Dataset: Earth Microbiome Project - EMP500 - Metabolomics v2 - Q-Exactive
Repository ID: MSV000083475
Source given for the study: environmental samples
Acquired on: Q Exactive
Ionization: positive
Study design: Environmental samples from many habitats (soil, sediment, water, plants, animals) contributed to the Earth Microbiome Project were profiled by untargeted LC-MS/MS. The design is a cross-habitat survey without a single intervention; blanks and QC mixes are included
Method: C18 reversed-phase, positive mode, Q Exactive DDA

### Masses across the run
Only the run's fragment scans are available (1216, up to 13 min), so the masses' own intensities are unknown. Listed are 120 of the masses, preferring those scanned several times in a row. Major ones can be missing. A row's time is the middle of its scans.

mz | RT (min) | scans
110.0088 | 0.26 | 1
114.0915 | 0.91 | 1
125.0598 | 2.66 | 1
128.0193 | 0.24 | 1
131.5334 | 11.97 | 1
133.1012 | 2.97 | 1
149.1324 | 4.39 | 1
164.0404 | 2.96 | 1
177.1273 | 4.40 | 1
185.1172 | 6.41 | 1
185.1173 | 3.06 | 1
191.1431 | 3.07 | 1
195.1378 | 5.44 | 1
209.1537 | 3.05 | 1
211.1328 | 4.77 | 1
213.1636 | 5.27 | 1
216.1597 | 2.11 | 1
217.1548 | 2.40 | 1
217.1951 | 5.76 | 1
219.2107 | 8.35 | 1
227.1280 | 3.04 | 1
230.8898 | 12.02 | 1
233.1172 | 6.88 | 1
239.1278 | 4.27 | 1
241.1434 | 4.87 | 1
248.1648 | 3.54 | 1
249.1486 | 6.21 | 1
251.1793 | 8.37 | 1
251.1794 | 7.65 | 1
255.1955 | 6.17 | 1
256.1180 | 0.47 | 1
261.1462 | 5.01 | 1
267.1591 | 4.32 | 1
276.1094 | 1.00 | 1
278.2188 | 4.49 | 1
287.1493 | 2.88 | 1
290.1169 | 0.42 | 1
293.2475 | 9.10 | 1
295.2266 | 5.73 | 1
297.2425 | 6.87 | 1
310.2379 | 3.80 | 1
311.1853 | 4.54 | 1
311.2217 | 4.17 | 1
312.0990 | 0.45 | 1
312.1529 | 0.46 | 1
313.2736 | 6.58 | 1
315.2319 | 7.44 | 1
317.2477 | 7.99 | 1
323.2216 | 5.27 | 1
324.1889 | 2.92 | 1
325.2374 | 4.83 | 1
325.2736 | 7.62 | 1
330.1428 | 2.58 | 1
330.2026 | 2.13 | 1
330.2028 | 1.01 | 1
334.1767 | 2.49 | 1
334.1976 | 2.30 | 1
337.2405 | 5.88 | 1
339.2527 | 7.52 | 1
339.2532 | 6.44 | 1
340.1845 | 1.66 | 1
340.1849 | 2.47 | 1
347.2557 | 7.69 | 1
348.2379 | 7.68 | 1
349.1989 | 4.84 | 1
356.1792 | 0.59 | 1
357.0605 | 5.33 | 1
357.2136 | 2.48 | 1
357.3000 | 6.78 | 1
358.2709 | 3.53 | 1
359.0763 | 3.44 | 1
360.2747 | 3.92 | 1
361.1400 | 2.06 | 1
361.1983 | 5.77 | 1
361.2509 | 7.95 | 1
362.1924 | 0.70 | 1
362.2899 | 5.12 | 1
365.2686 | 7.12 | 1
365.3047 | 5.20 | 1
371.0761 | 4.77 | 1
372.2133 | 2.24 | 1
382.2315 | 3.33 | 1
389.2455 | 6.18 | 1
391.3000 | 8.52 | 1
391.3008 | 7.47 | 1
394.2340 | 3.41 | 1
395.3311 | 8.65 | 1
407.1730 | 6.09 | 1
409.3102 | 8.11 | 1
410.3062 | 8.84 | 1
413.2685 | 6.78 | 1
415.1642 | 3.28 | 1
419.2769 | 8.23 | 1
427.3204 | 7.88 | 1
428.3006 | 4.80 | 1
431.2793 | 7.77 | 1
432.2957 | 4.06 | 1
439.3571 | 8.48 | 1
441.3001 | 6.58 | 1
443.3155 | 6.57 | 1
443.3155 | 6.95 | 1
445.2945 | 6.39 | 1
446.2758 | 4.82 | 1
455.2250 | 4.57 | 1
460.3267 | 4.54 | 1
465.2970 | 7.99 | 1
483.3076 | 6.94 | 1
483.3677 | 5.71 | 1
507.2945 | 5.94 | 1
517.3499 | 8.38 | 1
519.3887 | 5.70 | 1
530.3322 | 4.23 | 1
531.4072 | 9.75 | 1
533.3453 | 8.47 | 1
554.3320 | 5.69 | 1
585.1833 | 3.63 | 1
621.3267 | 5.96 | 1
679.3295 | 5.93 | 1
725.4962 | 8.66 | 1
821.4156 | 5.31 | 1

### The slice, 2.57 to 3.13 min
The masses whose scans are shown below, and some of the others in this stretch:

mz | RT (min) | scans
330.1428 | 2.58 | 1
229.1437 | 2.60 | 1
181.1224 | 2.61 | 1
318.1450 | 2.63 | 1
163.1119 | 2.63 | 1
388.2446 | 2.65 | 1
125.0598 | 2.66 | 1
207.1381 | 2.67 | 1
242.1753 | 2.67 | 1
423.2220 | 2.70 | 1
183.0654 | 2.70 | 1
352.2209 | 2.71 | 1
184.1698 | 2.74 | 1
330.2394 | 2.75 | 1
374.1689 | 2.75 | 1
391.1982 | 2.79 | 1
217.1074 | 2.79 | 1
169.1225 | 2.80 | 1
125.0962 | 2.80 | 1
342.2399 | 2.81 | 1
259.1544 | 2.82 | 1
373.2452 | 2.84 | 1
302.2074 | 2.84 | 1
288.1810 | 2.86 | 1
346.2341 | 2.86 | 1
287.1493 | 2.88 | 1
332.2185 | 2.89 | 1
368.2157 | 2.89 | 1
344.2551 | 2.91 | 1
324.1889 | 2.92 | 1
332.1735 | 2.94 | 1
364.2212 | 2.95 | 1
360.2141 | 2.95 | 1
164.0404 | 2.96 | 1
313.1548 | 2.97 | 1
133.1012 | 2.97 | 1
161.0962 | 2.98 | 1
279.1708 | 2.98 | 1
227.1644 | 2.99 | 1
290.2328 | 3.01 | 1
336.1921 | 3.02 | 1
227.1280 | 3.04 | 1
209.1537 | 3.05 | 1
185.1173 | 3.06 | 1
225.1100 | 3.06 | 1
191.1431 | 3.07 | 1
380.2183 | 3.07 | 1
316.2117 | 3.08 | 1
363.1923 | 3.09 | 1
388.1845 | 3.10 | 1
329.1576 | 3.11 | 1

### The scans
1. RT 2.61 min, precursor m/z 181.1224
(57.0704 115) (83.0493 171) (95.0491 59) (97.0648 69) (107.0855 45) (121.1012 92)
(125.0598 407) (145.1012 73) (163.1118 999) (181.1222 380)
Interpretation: C11H17O2+; most likely C11H16O2 as [M+H]+. No structure assigned.
Peaks:
57.0704 = C4H9+
83.0493 = C5H7O+ (loss of C6H10O)
95.0491 = C6H7O+ (loss of C5H10O)
97.0648 = C6H9O+ (loss of C5H8O)
107.0855 = C8H11+ (loss of C3H6O2)
125.0598 = C7H9O2+ (loss of C4H8)
163.1118 = C11H15O+ (loss of H2O)
181.1222 = C11H17O2+ precursor
Structure candidates for C11H16O2 [M+H]+, most likely first:
3-methyl-1-(7-oxabicyclo[2.2.1]heptan-2-yl)but-2-en-1-one, CC(C)=CC(=O)C1CC2CCC1O2 (6%)
2,2-dimethyl-5,6,7,8-tetrahydro-3H-chromen-4-one, CC1(C)CC(=O)C2=C(CCCC2)O1 (6%)
CC(C)=CC(=O)CC1CCCC1=O (in silico) (3%)
other (85%)

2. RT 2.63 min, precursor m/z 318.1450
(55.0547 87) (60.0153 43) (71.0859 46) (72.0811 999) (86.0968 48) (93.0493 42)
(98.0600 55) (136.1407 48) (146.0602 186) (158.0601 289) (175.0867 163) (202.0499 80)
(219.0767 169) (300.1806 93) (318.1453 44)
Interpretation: Ion formula C16H20N3O4+; adduct and structure open. Class: Carboxylic acids and derivatives.
Peaks:
55.0547 = C4H7+
71.0859 = C5H11+
72.0811 = C4H10N+
86.0968 = C5H12N+
98.0600 = C5H8NO+
146.0602 = C9H8NO+
158.0601 = C10H8NO+
175.0867 = C10H11N2O+
202.0499 = C11H8NO3+
219.0767 = C11H11N2O3+ (loss of C5H9NO)
318.1453 = C16H20N3O4+ precursor

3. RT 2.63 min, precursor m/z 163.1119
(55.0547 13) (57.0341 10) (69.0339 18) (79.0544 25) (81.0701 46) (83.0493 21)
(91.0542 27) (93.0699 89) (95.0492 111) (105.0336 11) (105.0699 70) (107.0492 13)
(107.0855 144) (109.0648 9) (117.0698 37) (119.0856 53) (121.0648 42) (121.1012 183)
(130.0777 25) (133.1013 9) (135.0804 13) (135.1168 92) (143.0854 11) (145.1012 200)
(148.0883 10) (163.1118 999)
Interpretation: Ion formula C11H15O+; adduct and structure open.
Peaks:
55.0547 = C4H7+
57.0341 = C3H5O+
69.0339 = C4H5O+ (loss of C7H10)
79.0544 = C6H7+ (loss of C5H8O)
81.0701 = C6H9+ (loss of C5H6O)
83.0493 = C5H7O+ (loss of C6H8)
91.0542 = C7H7+ (loss of C4H8O)
93.0699 = C7H9+ (loss of C4H6O)
95.0492 = C6H7O+ (loss of C5H8)
105.0336 = C7H5O+ (loss of C4H10)
105.0699 = C8H9+ (loss of C3H6O)
107.0492 = C7H7O+ (loss of C4H8)
107.0855 = C8H11+ (loss of C3H4O)
109.0648 = C7H9O+ (loss of C4H6)
117.0698 = C9H9+ (loss of C2H6O)
119.0856 = C9H11+ (loss of C2H4O)
121.0648 = C8H9O+ (loss of C3H6)
130.0777 = C10H10+•
135.0804 = C9H11O+ (loss of C2H4)
163.1118 = C11H15O+ precursor

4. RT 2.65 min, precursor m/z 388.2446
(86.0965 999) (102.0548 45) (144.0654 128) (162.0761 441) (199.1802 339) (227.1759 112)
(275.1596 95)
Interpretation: C18H34N3O6+; most likely C18H33N3O6 as [M+H]+. No structure assigned.
Peaks:
86.0965 = C5H12N+
102.0548 = C4H8NO2+
144.0654 = C6H10NO3+
162.0761 = C6H12NO4+
199.1802 = C11H23N2O+
227.1759 = C12H23N2O2+
275.1596 = C12H23N2O5+

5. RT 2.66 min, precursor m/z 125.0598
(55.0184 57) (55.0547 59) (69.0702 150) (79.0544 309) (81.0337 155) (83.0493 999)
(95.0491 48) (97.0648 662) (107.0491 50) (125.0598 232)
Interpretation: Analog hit: Benzyl alcohol | OCc1ccccc1 | [M+H]+ | delta +15.9949 | +O. 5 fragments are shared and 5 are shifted. That gives C7H8O2 ([M+H]+). Most simply an extra oxygen (hydroxylated or oxidized form), position undetermined.
Peaks:
55.0547 = C4H7+ (loss of C3H2O2)
69.0702 = C5H9+ (loss of C2O2)
79.0544 = C6H7+ (loss of CH2O2)
81.0337 = C5H5O+ (loss of C2H4O)
83.0493 = C5H7O+ (loss of C2H2O)
95.0491 = C6H7O+ (loss of CH2O)
97.0648 = C6H9O+ (loss of CO)
107.0491 = C7H7O+ (loss of H2O)
125.0598 = C7H9O2+ precursor

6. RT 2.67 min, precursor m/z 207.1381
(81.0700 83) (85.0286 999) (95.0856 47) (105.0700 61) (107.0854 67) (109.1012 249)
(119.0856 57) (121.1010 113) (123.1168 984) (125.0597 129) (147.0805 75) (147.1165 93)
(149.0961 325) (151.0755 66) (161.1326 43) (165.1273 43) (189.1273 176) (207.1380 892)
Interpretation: Ion formula C13H19O2+; adduct and structure open.
Peaks:
81.0700 = C6H9+
85.0286 = C4H5O2+
95.0856 = C7H11+
105.0700 = C8H9+
107.0854 = C8H11+
109.1012 = C8H13+ (loss of C5H6O2)
119.0856 = C9H11+ (loss of C4H8O2)
123.1168 = C9H15+ (loss of C4H4O2)
125.0597 = C7H9O2+ (loss of C6H10)
147.0805 = C10H11O+ (loss of C3H8O)
149.0961 = C10H13O+ (loss of C3H6O)
151.0755 = C9H11O2+ (loss of C4H8)
161.1326 = C12H17+ (loss of CH2O2)
165.1273 = C11H17O+ (loss of C2H2O)
189.1273 = C13H17O+ (loss of H2O)
207.1380 = C13H19O2+ precursor

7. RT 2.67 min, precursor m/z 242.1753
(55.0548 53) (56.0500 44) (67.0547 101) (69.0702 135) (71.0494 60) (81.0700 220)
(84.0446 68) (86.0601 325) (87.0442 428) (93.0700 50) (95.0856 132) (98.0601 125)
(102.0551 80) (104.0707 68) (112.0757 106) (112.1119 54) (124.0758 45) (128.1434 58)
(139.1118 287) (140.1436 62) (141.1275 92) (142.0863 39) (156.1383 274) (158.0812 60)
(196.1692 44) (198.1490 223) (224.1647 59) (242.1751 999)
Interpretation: Ion formula C13H24NO3+; adduct and structure open.
Peaks:
55.0548 = C4H7+
56.0500 = C3H6N+
67.0547 = C5H7+
69.0702 = C5H9+
71.0494 = C4H7O+
81.0700 = C6H9+
84.0446 = C4H6NO+
86.0601 = C4H8NO+
87.0442 = C4H7O2+
93.0700 = C7H9+
95.0856 = C7H11+
98.0601 = C5H8NO+
102.0551 = C4H8NO2+
104.0707 = C4H10NO2+
112.0757 = C6H10NO+
112.1119 = C7H14N+
124.0758 = C7H10NO+
128.1434 = C8H18N+
139.1118 = C9H15O+
140.1436 = C9H18N+
141.1275 = C9H17O+
142.0863 = C7H12NO2+
156.1383 = C9H18NO+ (loss of C4H6O2)
158.0812 = C7H12NO3+ (loss of C6H12)
196.1692 = C12H22NO+ (loss of CH2O2)
198.1490 = C11H20NO2+ (loss of C2H4O)
224.1647 = C13H22NO2+ (loss of H2O)
242.1751 = C13H24NO3+ precursor

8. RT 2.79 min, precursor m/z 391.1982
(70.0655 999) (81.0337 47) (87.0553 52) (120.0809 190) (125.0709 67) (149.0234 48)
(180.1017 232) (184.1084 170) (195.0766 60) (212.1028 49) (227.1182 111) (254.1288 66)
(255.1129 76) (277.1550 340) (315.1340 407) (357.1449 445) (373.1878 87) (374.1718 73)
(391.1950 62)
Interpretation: C19H27N4O5+; most likely C19H26N4O5 as [M+H]+. No structure assigned.
Peaks:
70.0655 = C4H8N+
81.0337 = C5H5O+
87.0553 = C3H7N2O+
120.0809 = C8H10N+
125.0709 = C6H9N2O+
149.0234 = C8H5O3+
180.1017 = C10H14NO2+
184.1084 = C8H14N3O2+
195.0766 = C9H11N2O3+
212.1028 = C9H14N3O3+
227.1182 = C14H15N2O+
254.1288 = C15H16N3O+
255.1129 = C15H15N2O2+
277.1550 = C15H21N2O3+
315.1340 = C17H19N2O4+ (loss of C2H8N2O)
373.1878 = C19H25N4O4+ (loss of H2O)
374.1718 = C19H24N3O5+ (loss of NH3)
391.1950 = C19H27N4O5+ precursor
Structure candidates for C19H26N4O5 [M+H]+, most likely first:
COC(=O)C(Cc1ccccc1)NC(=O)C1CCCN1C(=O)C(N)CC(N)=O (in silico) (21%)
other (79%)

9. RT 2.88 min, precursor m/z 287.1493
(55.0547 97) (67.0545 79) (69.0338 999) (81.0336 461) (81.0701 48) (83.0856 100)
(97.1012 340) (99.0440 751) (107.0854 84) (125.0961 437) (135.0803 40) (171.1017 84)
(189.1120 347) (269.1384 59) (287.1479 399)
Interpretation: Best ion formula, uncertain: C14H23O6+.
Peaks:
55.0547 = C4H7+
67.0545 = C5H7+
69.0338 = C4H5O+
81.0336 = C5H5O+
81.0701 = C6H9+
83.0856 = C6H11+
97.1012 = C7H13+
99.0440 = C5H7O2+
107.0854 = C8H11+
125.0961 = C8H13O+
135.0803 = C9H11O+
171.1017 = C9H15O3+
189.1120 = C9H17O4+ (loss of C5H6O2)
269.1384 = C14H21O5+ (loss of H2O)
287.1479 = C14H23O6+ precursor

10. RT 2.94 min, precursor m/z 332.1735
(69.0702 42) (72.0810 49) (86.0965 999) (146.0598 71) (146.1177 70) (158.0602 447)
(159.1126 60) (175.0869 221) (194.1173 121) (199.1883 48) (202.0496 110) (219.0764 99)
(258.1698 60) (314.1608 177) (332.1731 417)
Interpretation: Ranked ion formulas (unconfirmed): C15H27ClN3O3+, score 0.13. Fragments with one fitting formula: 159.1126 C7H15N2O2+, 146.1177 C7H16NO2+, 86.0965 C5H12N+. Possible markers: 86.0965 (leucine or isoleucine immonium).

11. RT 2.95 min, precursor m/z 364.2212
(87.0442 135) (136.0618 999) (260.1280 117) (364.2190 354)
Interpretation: Ion formula C17H31N3NaO4+; adduct and structure open. Another ion of the same compound would help confirm this.

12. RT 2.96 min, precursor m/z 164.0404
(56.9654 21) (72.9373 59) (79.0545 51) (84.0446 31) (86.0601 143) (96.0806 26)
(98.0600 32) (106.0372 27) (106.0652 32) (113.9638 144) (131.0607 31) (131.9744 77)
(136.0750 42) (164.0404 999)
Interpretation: Fragments with one fitting formula: 131.0607 C8H7N2+.

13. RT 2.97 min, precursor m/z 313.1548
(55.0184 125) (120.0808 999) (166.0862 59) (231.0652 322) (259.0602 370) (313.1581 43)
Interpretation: [M+H]+ of C18H20N2O3: Phe-Phe, NC(Cc1ccccc1)C(=O)NC(Cc1ccccc1)C(=O)O, or an isomer much like it. Class: Carboxylic acids and derivatives.
Peaks:
55.0184 = C3H3O+
120.0808 = C8H10N+
166.0862 = C9H12NO2+
313.1581 = C18H21N2O3+ precursor

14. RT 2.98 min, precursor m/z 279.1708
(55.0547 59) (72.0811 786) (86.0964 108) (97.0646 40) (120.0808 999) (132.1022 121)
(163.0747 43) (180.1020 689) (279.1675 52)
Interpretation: Tentatively COC(=O)C(Cc1ccccc1)NC(=O)C(N)C(C)C or a related isomer (C15H22N2O3, [M+H]+). Class: Carboxylic acids and derivatives.
Peaks:
55.0547 = C4H7+
72.0811 = C4H10N+
86.0964 = C5H12N+
97.0646 = C6H9O+
120.0808 = C8H10N+
132.1022 = C6H14NO2+
163.0747 = C10H11O2+
180.1020 = C10H14NO2+ (loss of C5H9NO)
279.1675 = C15H23N2O3+ precursor

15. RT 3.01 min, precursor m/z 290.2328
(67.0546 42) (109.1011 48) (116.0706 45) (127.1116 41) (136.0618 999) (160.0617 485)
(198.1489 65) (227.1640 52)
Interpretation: Fragments with one fitting formula: 136.0618 C5H6N5+. Possible markers: 136.0618 (protonated adenine).

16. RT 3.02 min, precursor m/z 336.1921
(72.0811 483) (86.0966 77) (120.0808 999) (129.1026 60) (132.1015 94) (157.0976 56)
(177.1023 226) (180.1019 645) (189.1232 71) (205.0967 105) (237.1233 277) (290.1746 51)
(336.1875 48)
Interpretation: C17H26N3O4+; most likely C17H25N3O4 as [M+H]+. No structure assigned.
Peaks:
72.0811 = C4H10N+
86.0966 = C5H12N+
120.0808 = C8H10N+
129.1026 = C6H13N2O+
132.1015 = C6H14NO2+
157.0976 = C7H13N2O2+
177.1023 = C10H13N2O+
180.1019 = C10H14NO2+
189.1232 = C8H17N2O3+
205.0967 = C11H13N2O2+
237.1233 = C12H17N2O3+ (loss of C5H9NO)
Structure candidates for C17H25N3O4 [M+H]+, most likely first:
COC(=O)C(Cc1ccccc1)NC(=O)CNC(=O)C(N)C(C)C (in silico) (7%)
Phe-Ala-Val, CC(NC(=O)C(N)Cc1ccccc1)C(=O)NC(C(=O)O)C(C)C (4%)
other (89%)

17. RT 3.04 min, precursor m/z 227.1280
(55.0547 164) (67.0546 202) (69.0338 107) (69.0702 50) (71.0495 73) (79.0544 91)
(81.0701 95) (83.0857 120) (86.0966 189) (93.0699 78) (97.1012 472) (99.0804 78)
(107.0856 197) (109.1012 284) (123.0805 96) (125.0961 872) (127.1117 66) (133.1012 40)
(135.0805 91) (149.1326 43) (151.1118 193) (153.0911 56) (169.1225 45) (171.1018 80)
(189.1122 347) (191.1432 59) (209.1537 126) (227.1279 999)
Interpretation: Precursor loses C6H10O4 to 81.0701. Fragments with one fitting formula: 171.1018 C9H15O3+, 169.1225 C10H17O2+, 153.0911 C9H13O2+, 151.1118 C10H15O+, 135.0805 C9H11O+, 127.1117 C8H15O+, 125.0961 C8H13O+, 123.0805 C8H11O+, 109.1012 C8H13+, 107.0856 C8H11+, 99.0804 C6H11O+, 97.1012 C7H13+, 93.0699 C7H9+, 86.0966 C5H12N+, 83.0857 C6H11+, 81.0701 C6H9+, 79.0544 C6H7+, 71.0495 C4H7O+, 69.0702 C5H9+, 69.0338 C4H5O+, 67.0546 C5H7+. Possible markers: 86.0966 (leucine or isoleucine immonium).

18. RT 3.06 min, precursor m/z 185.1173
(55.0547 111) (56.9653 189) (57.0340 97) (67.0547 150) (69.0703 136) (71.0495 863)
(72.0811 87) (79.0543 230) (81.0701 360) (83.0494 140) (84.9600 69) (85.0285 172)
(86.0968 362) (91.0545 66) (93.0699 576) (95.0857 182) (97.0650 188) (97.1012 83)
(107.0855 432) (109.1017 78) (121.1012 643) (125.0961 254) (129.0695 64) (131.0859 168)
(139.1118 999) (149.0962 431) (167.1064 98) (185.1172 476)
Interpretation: Precursor loses 2 H2O to 149.0962, CH2O2 to 139.1118, C2H4O2 to 125.0961. Fragments with one fitting formula: 139.1118 C9H15O+, 125.0961 C8H13O+, 107.0855 C8H11+, 97.1012 C7H13+, 97.0650 C6H9O+, 95.0857 C7H11+, 93.0699 C7H9+, 85.0285 C4H5O2+, 83.0494 C5H7O+, 81.0701 C6H9+, 79.0543 C6H7+, 71.0495 C4H7O+, 69.0703 C5H9+, 67.0547 C5H7+.

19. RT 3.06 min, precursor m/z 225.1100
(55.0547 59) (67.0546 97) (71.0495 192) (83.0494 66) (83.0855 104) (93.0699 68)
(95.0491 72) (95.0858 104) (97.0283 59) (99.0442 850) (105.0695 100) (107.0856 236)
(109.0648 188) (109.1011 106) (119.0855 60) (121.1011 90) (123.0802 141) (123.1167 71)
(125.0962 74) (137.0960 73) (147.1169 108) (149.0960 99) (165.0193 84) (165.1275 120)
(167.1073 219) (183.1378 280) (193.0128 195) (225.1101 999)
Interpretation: Best ion formula, uncertain: C10H18NaO4+. This spectrum alone may not be enough to confirm it.
Peaks:
55.0547 = C4H7+
67.0546 = C5H7+
71.0495 = C4H7O+
83.0494 = C5H7O+
83.0855 = C6H11+
93.0699 = C7H9+
95.0491 = C6H7O+
95.0858 = C7H11+
97.0283 = C5H5O2+
99.0442 = C5H7O2+
105.0695 = C8H9+
107.0856 = C8H11+
109.0648 = C7H9O+
109.1011 = C8H13+
119.0855 = C9H11+
123.0802 = C8H11O+
123.1167 = C9H15+
125.0962 = C8H13O+
137.0960 = C9H13O+
149.0960 = C10H13O+
167.1073 = C10H15O2+
225.1101 = C10H18NaO4+ precursor

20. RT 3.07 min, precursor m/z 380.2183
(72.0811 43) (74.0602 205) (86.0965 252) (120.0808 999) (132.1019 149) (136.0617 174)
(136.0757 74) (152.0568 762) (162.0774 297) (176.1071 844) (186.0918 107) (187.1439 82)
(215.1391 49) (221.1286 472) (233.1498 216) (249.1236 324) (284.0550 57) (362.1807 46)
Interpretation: Tentatively Phe-Leu-Thr, CC(C)CC(NC(=O)C(N)Cc1ccccc1)C(=O)NC(C(=O)O)C(C)O or a related isomer (C19H29N3O5, [M+H]+).
Peaks:
72.0811 = C4H10N+
74.0602 = C3H8NO+
86.0965 = C5H12N+
120.0808 = C8H10N+
132.1019 = C6H14NO2+
136.0757 = C8H10NO+
176.1071 = C11H14NO+
186.0918 = C12H12NO+
187.1439 = C9H19N2O2+
215.1391 = C10H19N2O3+
221.1286 = C12H17N2O2+
233.1498 = C10H21N2O4+
249.1236 = C13H17N2O3+

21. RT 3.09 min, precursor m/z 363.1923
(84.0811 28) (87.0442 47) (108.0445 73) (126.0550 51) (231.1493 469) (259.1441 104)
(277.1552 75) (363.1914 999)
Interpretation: Ranked ion formulas (unconfirmed): C19H27N2O5+, score 0.09. Precursor loses C5H8O4 to 231.1493. Fragments with one fitting formula: 126.0550 C6H8NO2+, 108.0445 C6H6NO+, 87.0442 C4H7O2+, 84.0811 C5H10N+.

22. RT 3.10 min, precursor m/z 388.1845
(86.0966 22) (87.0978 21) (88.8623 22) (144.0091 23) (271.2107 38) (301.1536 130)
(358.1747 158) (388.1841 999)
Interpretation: C18H27N3NaO5+; most likely C18H27N3O5 as [M+Na]+. No structure assigned.

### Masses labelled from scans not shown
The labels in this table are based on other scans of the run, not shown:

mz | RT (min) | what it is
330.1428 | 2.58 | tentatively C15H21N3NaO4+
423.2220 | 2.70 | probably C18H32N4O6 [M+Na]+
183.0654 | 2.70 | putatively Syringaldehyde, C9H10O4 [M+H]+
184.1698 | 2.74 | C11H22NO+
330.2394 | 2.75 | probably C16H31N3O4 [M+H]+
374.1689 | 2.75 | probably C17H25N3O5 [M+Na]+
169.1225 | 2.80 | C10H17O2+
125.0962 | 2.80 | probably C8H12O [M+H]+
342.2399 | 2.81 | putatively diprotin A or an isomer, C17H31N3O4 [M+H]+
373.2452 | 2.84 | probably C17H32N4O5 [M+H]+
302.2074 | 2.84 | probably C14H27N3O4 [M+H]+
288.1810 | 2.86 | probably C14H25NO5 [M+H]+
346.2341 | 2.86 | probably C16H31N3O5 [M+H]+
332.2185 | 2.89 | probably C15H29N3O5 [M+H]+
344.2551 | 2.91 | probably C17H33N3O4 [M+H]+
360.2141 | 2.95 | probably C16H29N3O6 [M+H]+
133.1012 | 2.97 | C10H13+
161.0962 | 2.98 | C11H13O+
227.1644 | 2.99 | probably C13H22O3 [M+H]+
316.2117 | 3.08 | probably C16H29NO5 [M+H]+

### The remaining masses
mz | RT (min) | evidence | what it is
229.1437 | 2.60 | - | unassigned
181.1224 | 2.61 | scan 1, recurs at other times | probably C11H16O2 [M+H]+ (perhaps background, or a peak's tail)
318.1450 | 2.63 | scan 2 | C16H20N3O4+
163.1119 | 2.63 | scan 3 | C11H15O+
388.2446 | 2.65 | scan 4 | probably C18H33N3O6 [M+H]+
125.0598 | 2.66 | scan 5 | probably C7H8O2 [M+H]+
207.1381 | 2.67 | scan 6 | C13H19O2+
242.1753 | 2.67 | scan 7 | C13H24NO3+
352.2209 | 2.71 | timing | probably [M+Na]+ of the molecule that gives 330.2394 (C16H31N3O4)
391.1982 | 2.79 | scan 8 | probably C19H26N4O5 [M+H]+
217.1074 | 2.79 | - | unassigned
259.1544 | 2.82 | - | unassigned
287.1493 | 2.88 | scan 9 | tentatively C14H23O6+
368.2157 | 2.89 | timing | probably [M+Na]+ of the molecule that gives 346.2341 (C16H31N3O5)
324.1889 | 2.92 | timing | probably [M+Na]+ of the molecule that gives 302.2074 (C14H27N3O4)
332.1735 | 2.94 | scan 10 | unassigned
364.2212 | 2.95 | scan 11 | probably C17H31N3NaO4+
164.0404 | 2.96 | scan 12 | unassigned
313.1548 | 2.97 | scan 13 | Phe-Phe or an isomer, C18H20N2O3 [M+H]+
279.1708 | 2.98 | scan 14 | tentatively COC(=O)C(Cc1ccccc1)NC(=O)C(N)C(C)C or an isomer, C15H22N2O3 [M+H]+
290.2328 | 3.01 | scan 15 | unassigned
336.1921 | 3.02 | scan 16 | probably C17H25N3O4 [M+H]+
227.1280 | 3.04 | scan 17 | unassigned
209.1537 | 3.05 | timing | probably [M+H-H2O]+ of the molecule that gives 227.1644 (C13H22O3)
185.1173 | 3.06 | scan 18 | unassigned
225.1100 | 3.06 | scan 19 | tentatively C10H18NaO4+
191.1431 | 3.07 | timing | probably [M+H-2H2O]+ of the molecule that gives 227.1644 (C13H22O3)
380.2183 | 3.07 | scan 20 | tentatively Phe-Leu-Thr or an isomer, C19H29N3O5 [M+H]+
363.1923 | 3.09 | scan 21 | unassigned
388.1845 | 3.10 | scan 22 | probably C18H27N3O5 [M+Na]+
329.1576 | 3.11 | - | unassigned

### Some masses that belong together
- At 2.75 min, 2 masses probably come from one molecule, C16H31N3O4: 330.2394 [M+H]+ and 352.2209 [M+Na]+.
- At 2.84 min, 2 masses probably come from one molecule, C14H27N3O4: 302.2074 [M+H]+ and 324.1889 [M+Na]+.
- At 2.86 min, 2 masses probably come from one molecule, C16H31N3O5: 346.2341 [M+H]+ and 368.2157 [M+Na]+.
- At 2.99 min, 3 masses probably come from one molecule, C13H22O3: 227.1644 [M+H]+, 209.1537 [M+H-H2O]+ and 191.1431 [M+H-2H2O]+.